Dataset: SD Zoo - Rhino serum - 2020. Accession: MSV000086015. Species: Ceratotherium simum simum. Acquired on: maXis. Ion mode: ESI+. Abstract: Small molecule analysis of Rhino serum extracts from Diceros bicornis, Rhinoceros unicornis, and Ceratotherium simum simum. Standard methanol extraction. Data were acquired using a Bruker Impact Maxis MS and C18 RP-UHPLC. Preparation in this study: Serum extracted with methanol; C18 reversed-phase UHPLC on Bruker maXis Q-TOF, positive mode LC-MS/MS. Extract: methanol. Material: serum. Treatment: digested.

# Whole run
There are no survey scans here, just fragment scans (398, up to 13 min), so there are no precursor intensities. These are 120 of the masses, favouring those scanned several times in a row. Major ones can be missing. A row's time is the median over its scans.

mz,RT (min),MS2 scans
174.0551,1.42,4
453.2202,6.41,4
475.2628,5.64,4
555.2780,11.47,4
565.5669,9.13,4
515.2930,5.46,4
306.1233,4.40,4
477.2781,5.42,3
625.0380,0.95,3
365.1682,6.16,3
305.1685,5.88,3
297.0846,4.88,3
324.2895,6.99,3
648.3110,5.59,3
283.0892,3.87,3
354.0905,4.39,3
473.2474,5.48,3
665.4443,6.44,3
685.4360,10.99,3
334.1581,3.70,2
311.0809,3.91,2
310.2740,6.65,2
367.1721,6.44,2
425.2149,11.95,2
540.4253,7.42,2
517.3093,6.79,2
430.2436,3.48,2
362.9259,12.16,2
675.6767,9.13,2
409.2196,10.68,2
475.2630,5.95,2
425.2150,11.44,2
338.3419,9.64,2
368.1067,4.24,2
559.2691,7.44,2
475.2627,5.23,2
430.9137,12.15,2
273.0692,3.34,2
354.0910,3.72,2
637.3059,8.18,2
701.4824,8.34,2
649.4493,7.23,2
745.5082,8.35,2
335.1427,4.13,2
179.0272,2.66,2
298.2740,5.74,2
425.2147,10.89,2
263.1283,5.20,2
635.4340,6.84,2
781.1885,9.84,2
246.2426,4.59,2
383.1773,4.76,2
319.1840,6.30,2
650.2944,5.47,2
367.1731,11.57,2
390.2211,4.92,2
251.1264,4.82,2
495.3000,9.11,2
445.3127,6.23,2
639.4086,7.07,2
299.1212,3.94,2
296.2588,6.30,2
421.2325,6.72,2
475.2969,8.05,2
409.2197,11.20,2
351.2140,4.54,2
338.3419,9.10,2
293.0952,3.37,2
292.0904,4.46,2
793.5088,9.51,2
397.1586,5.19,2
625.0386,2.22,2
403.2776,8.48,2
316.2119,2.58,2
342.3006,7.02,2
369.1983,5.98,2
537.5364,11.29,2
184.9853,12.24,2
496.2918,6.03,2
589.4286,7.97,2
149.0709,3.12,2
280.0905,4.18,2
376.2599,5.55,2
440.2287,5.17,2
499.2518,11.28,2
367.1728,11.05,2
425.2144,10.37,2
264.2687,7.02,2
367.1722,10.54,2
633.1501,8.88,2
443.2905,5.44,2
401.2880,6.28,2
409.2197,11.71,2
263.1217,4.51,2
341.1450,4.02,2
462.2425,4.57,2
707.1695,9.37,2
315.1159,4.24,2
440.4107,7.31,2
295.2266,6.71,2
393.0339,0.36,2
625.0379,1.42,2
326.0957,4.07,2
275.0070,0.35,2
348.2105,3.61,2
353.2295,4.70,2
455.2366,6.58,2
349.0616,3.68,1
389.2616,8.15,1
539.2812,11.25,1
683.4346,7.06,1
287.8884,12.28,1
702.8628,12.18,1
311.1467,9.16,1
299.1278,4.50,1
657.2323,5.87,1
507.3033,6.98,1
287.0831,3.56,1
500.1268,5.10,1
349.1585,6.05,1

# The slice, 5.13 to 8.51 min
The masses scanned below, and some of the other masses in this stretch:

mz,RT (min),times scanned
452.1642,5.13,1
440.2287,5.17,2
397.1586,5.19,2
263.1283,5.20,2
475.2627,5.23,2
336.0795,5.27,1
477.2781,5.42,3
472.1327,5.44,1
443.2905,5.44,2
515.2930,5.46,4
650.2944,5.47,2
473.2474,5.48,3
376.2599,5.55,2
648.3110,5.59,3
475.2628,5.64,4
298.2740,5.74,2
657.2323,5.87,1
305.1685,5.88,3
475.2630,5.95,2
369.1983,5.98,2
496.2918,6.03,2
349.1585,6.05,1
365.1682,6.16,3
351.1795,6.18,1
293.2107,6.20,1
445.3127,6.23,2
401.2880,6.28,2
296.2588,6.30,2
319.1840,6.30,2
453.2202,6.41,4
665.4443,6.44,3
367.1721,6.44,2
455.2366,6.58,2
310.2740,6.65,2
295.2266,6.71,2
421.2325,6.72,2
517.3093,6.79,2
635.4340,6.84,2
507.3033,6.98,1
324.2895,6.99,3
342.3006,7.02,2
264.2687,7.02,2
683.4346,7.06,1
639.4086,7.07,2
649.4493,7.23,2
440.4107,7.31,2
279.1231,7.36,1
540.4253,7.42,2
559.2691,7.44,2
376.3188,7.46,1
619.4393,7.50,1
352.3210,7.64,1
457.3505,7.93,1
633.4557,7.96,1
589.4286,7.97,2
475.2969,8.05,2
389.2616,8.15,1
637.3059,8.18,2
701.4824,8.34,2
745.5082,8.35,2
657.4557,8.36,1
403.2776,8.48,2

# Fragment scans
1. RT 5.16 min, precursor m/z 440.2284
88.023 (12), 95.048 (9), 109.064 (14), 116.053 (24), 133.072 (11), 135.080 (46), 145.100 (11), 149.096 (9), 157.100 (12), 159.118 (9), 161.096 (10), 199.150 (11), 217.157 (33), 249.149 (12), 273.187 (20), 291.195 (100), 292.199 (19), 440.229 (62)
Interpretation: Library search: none. No confident formula.

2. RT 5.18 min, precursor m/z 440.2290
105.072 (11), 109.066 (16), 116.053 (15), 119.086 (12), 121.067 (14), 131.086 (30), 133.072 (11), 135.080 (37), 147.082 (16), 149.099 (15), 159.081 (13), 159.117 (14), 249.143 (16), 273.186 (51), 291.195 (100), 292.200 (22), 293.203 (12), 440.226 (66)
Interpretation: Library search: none. No confident formula. Low-mass fragments fit 159.117 C12H15+, 131.086 C10H11+, 119.086 C9H11+.

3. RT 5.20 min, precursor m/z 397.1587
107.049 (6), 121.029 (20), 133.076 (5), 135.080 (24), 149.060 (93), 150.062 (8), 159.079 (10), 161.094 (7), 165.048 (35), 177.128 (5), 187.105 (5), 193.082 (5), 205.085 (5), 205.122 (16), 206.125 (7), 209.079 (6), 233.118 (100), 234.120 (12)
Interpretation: Tentative composition C22H25N2O3S+. Estimated probability 0.56.
Peaks: 107.049 C7H7O+ | 121.029 C7H5O2+ | 133.076 C8H9N2+ | 135.080 C9H11O+ | 149.060 C9H9O2+ | 177.128 C12H17O+ | 205.122 C13H17O2+ (C9H8N2OS lost) | 233.118 C14H17O3+ (C8H8N2S lost)

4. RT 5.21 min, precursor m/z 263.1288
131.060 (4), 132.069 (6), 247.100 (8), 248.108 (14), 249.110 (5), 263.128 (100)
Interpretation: Tentative composition C15H19O4+. A better scan would help confirm this.

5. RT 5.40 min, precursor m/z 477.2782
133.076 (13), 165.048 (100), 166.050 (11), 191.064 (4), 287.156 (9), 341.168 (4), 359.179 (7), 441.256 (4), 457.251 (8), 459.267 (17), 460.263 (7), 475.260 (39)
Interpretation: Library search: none. No confident formula. Mass differences fit H2O to 459.267. Low-mass fragments fit 133.076 C8H9N2+.

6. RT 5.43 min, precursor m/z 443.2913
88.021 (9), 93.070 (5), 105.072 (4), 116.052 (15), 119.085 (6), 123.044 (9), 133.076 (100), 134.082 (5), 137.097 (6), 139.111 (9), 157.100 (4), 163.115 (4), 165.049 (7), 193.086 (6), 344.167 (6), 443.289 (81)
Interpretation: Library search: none. No confident formula. Low-mass fragments fit 137.097 C9H13O+, 133.076 C8H9N2+, 119.085 C9H11+, 93.070 C7H9+.

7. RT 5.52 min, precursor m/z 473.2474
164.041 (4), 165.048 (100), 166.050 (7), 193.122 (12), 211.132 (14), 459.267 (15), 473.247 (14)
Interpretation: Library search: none. Ranked ion formulas (unconfirmed): C26H37N2O4S+, score 0.24.

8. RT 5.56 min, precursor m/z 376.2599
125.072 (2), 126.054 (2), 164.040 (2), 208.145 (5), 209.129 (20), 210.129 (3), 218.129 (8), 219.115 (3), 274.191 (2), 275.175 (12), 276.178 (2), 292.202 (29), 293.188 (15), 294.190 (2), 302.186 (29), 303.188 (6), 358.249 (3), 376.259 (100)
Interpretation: [M+H]+ of C21H33N3O3, probably CC(C)(C)C(=O)Nc1cc(NC(=O)C(C)(C)C)cc(NC(=O)C(C)(C)C)c1. Estimated probability 0.71. Class: Benzene and substituted derivatives.
Peaks: 125.072 C6H9N2O+ | 208.145 C11H18N3O+ (C10H16O2 lost) | 209.129 C11H17N2O2+ (C10H17NO lost) | 218.129 C12H16N3O+ (C9H18O2 lost) | 274.191 C16H24N3O+ (C5H10O2 lost) | 275.175 C16H23N2O2+ (*c1cc(NC(=O)C(C)(C)C)cc(NC(=O)C(C)(C)C)c1) | 292.202 C16H26N3O2+ (*Nc1cc(NC(=O)C(C)(C)C)cc(NC(=O)C(C)(C)C)c1) | 293.188 C16H25N2O3+ (C5H9N lost) | 302.186 C17H24N3O2+ (C4H10O lost) | 358.249 C21H32N3O2+ (H2O lost) | 376.259 C21H34N3O3+ (precursor)
Possible structures for C21H33N3O3 [M+H]+ (probability): CC(C)(C)C(=O)Nc1cc(NC(=O)C(C)(C)C)cc(NC(=O)C(C)(C)C)c1: 71% | none of these: 29%

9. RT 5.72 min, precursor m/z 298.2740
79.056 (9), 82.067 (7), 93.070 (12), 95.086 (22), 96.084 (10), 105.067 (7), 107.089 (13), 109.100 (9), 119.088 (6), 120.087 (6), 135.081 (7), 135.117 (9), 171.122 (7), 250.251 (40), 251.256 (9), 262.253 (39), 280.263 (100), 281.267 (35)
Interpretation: A weak lead: SPB 18:2;O2, C18H35NO2, [M+H]+. A better scan would help confirm this. Estimated probability 0.66.
Peaks: 93.070 C7H9+ | 95.086 C7H11+ | 135.081 C9H11O+ | 135.117 C10H15+ | 262.253 C18H32N+ (2 H2O lost) | 280.263 C18H34NO+ (H2O lost)

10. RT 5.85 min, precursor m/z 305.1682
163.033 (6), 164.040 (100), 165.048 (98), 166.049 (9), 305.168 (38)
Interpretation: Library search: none. Ranked ion formulas (unconfirmed): C17H25N2OS+, score 0.66. If right, neutral C17H24N2OS, [M+H]+.

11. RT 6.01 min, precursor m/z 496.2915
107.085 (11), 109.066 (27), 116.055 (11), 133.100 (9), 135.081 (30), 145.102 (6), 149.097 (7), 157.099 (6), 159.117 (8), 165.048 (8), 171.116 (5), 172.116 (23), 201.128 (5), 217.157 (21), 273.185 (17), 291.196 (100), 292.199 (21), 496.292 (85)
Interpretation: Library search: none. No confident formula. Low-mass fragments fit 159.117 C12H15+, 149.097 C10H13O+, 145.102 C11H13+, 135.081 C9H11O+.

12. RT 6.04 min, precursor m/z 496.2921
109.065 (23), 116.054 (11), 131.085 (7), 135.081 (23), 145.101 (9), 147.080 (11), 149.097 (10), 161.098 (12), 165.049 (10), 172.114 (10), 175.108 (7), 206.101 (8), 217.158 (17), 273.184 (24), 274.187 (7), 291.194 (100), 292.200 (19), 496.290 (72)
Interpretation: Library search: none. No confident formula. Low-mass fragments fit 149.097 C10H13O+, 145.101 C11H13+, 135.081 C9H11O+, 131.085 C10H11+, 109.065 C7H9O+.

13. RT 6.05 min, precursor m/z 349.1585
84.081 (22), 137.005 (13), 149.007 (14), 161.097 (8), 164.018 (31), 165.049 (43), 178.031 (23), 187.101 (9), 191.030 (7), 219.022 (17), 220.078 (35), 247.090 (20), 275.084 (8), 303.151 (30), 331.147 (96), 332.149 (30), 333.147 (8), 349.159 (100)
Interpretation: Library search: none. No confident formula. Low-mass fragments fit 84.081 C5H10N+. Possible markers: 84.081 (lysine or pipecolate immonium).

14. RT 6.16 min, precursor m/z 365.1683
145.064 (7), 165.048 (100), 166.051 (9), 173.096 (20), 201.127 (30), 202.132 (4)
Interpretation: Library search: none. Ranked ion formulas (unconfirmed): C22H25N2OS+, score 0.59. If right, neutral C22H24N2OS, [M+H]+. Assuming C22H25N2OS+: assigned product ions: 201.127 C14H17O+, 173.096 C12H13O+, 145.064 C10H9O+.

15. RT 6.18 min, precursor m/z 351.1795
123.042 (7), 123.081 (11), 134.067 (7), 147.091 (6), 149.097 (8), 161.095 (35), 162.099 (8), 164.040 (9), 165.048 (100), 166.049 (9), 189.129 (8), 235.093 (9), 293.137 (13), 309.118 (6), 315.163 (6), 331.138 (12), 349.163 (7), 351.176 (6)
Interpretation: Tentative composition C17H28NaO6+. The call may need more than this one scan. Some main peaks are unassigned, so the spectrum may be mixed.

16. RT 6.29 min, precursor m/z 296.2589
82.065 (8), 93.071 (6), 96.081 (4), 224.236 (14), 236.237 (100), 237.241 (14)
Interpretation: Likely the lipid Cer 18:1;O2 (C18H35NO3, [M+H-H2O]+). Estimated probability 0.84.
Peaks: 82.065 C5H8N+ | 93.071 C7H9+ | 96.081 C6H10N+ | 236.237 C16H30N+ (C2H4O2 lost)

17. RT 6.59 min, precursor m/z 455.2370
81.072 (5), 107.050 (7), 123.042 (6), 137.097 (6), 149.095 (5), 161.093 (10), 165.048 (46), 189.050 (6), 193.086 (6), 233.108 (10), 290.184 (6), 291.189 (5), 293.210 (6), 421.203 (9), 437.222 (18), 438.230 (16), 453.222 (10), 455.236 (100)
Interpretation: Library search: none. No confident formula. Low-mass fragments fit 137.097 C9H13O+, 107.050 C7H7O+.

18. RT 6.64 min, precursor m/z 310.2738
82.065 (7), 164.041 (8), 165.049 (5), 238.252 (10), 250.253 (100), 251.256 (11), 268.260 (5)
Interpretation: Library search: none. Ranked ion formulas (unconfirmed): C19H36NO2+, score 0.56. Assuming C19H36NO2+: assigned product ions: 250.253 C17H32N+, 82.065 C5H8N+. Mass differences fit C2H4O2 to 250.253.

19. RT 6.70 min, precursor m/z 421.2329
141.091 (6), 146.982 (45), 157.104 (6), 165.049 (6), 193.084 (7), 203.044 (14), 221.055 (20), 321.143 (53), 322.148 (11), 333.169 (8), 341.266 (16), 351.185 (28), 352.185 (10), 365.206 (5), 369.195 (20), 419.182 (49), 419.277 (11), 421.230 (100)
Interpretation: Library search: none. No confident formula. Mass differences fit HPO3 to 341.266. Low-mass fragments fit 141.091 C8H13O2+.

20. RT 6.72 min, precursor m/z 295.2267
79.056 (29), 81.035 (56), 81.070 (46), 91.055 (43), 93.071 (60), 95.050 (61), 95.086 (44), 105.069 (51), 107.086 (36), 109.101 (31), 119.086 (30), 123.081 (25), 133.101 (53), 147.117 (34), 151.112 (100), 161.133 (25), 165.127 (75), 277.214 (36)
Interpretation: A weak lead: FA 18:3;O, C18H30O3, [M+H]+. Estimated probability 0.59.
Peaks: 81.035 C5H5O+ | 81.070 C6H9+ | 91.055 C7H7+ | 93.071 C7H9+ | 95.050 C6H7O+ | 95.086 C7H11+ | 105.069 C8H9+ (C10H22O3 lost) | 107.086 C8H11+ (C10H20O3 lost) | 109.101 C8H13+ (C10H18O3 lost) | 119.086 C9H11+ (C9H20O3 lost) | 123.081 C8H11O+ (C10H20O2 lost) | 133.101 C10H13+ (C8H18O3 lost) | 147.117 C11H15+ (C7H16O3 lost) | 151.112 C10H15O+ (C8H16O2 lost) | 161.133 C12H17+ (C6H14O3 lost) | 165.127 C11H17O+ (C7H14O2 lost)

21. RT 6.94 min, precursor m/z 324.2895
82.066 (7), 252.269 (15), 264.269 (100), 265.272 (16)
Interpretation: A weak lead: Cer 20:1;O2, C20H39NO3, [M+H-H2O]+. A better scan would help confirm this. Estimated probability 0.62.
Peaks: 82.066 C5H8N+ | 252.269 C17H34N+ (C3H4O2 lost) | 264.269 C18H34N+ (C2H4O2 lost)

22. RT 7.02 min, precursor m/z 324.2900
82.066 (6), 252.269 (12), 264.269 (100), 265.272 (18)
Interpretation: The ion is C20H38NO2+. Estimated probability 1.00. Class: Sphingolipids.
Peaks: 82.066 C5H8N+ | 252.269 C17H34N+ (C3H4O2 lost) | 264.269 C18H34N+ (C2H4O2 lost)

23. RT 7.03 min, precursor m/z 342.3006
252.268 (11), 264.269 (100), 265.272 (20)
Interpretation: Likely the lipid Cer 20:1;O2 (C20H39NO3, [M+H]+). Estimated probability 0.79.
Peaks: 264.269 C18H34N+ (C2H6O3 lost)

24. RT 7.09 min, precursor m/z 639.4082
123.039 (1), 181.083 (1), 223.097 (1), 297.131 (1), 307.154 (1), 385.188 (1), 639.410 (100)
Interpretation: [M+Na]+ of C33H60O10; best candidate, uncertain: Nonoxynol-9, CCCCCCCCCc1ccc(OCCOCCOCCOCCOCCOCCOCCOCCOCCO)cc1. Estimated probability 0.55.
Peaks: 181.083 C8H14NaO3+ | 223.097 C12H15O4+ | 297.131 C13H22NaO6+ | 307.154 C17H23O5+ | 385.188 C19H29O8+ | 639.410 C33H60NaO10+ (precursor)
Possible structures for C33H60O10 [M+Na]+ (probability): Nonoxynol-9, CCCCCCCCCc1ccc(OCCOCCOCCOCCOCCOCCOCCOCCOCCO)cc1: 55% | none of these: 45%

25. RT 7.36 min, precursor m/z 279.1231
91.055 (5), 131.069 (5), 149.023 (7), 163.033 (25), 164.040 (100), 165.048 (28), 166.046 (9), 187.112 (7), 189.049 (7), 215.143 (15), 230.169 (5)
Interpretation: Tentative composition C15H19O5+. The call may need more than this one scan. Some main peaks are unassigned, so the spectrum may be mixed.

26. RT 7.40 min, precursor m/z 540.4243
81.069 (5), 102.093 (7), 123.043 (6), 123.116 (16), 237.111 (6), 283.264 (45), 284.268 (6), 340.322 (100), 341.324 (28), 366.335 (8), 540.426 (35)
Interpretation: Likely formula C31H57NO6 ([M+H]+, ion C31H58NO6+). Estimated probability 0.80. Class: Fatty Acyls.
Peaks: 81.069 C6H9+ | 102.093 C5H12NO+ | 283.264 C18H35O2+ | 340.322 C21H42NO2+ | 540.426 C31H58NO6+ (precursor)
Possible structures for C31H57NO6 [M+H]+ (probability): CCCCCCCCCCCCCCCC(=O)OCCN1C(C)(C)CC(OC(=O)CCC(=O)O)CC1(C)C (in silico): 23% | none of these: 77%

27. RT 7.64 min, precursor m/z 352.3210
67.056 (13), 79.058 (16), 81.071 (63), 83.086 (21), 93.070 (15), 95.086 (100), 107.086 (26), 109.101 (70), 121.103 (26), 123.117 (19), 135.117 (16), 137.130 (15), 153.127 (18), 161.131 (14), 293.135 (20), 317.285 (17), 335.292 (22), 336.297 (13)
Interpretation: The ion is C22H42NO2+. Estimated probability 0.99.
Peaks: 81.071 C6H9+ | 83.086 C6H11+ | 93.070 C7H9+ | 95.086 C7H11+ | 107.086 C8H11+ | 109.101 C8H13+ | 123.117 C9H15+ | 135.117 C10H15+ | 153.127 C10H17O+ (C12H25NO lost) | 317.285 C22H37O+ (H2O + NH3 lost)

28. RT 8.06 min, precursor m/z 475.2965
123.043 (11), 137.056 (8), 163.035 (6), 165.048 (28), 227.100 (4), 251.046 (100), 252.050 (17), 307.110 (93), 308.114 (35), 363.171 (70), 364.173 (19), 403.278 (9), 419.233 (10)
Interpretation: Tentative composition C28H44O4P+. A better scan would help confirm this.

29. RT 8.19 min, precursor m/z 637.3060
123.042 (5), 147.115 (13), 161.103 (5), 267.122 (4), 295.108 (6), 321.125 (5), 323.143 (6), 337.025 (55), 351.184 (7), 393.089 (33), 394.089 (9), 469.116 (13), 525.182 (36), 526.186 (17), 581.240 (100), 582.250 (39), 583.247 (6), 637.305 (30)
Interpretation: Tentative composition C33H51O8P2+. Estimated probability 0.58.
Peaks: 267.122 C14H19O5+ | 295.108 C8H25O7P2+ | 321.125 C17H22O4P+ | 337.025 C11H15O8P2+ | 351.184 C16H33O4P2+ | 393.089 C15H23O8P2+ | 525.182 C25H35O8P2+ (C8H16 lost) | 582.250 C29H44O8P2+• | 637.305 C33H51O8P2+ (precursor)
Possible structures for C33H50O8P2 [M+H]+ (probability): CC(C)(C)c1ccc(OP2(=O)OCC3(CO2)COP(=O)(Oc2ccc(C(C)(C)C)cc2C(C)(C)C)OC3)c(C(C)(C)C)c1: 47% | none of these: 53%

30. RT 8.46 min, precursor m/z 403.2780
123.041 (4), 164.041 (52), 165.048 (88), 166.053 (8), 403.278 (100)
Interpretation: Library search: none. Ranked ion formulas (unconfirmed): C24H39N2OS+, score 0.10.

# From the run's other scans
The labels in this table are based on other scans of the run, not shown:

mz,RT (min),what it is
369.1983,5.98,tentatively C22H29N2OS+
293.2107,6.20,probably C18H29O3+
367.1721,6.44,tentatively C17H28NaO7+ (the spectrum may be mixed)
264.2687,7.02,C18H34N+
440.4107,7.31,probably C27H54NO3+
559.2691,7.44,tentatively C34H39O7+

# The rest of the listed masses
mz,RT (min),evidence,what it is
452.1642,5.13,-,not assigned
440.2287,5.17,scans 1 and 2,not assigned
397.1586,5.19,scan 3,tentatively C22H25N2O3S+
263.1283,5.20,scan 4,tentatively C15H19O4+
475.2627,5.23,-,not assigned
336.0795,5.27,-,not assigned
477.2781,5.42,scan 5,not assigned
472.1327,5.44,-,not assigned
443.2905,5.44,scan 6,not assigned
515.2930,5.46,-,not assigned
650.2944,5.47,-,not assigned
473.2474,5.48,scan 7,not assigned
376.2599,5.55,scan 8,"likely CC(C)(C)C(=O)Nc1cc(NC(=O)C(C)(C)C)cc(NC(=O)C(C)(C)C)c1, C21H33N3O3 [M+H]+, usually a lab contaminant"
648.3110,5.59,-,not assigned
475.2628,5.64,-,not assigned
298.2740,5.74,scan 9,"tentatively SPB 18:2;O2, C18H35NO2 [M+H]+"
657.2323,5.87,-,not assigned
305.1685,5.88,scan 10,not assigned
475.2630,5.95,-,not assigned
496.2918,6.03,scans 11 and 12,not assigned
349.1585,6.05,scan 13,not assigned
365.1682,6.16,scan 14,not assigned
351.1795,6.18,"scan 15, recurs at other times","tentatively C17H28NaO6+ (the spectrum may be mixed) (perhaps background, or a peak's tail)"
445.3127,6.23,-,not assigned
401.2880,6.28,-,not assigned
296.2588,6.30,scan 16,"likely Cer 18:1;O2, C18H35NO3 [M+H-H2O]+"
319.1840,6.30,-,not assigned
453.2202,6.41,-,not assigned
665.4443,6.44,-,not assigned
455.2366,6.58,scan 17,not assigned
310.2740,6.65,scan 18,not assigned
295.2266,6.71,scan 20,"tentatively FA 18:3;O, C18H30O3 [M+H]+"
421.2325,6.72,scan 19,not assigned
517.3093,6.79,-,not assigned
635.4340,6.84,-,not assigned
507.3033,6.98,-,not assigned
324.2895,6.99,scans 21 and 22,"tentatively Cer 20:1;O2, C20H39NO3 [M+H-H2O]+"
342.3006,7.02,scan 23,"likely Cer 20:1;O2, C20H39NO3 [M+H]+"
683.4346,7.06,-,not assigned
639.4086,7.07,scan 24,"tentatively Nonoxynol-9, C33H60O10 [M+Na]+, usually a lab contaminant"
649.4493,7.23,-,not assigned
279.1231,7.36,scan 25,tentatively C15H19O5+ (the spectrum may be mixed)
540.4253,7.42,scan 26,probably C31H57NO6 [M+H]+
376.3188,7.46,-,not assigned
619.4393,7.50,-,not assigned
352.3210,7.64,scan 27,C22H42NO2+
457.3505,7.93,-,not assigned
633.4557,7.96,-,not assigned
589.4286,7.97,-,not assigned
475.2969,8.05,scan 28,tentatively C28H44O4P+
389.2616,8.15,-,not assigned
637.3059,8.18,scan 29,tentatively C33H51O8P2+
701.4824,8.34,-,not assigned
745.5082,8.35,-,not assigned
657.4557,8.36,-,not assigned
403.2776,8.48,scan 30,not assigned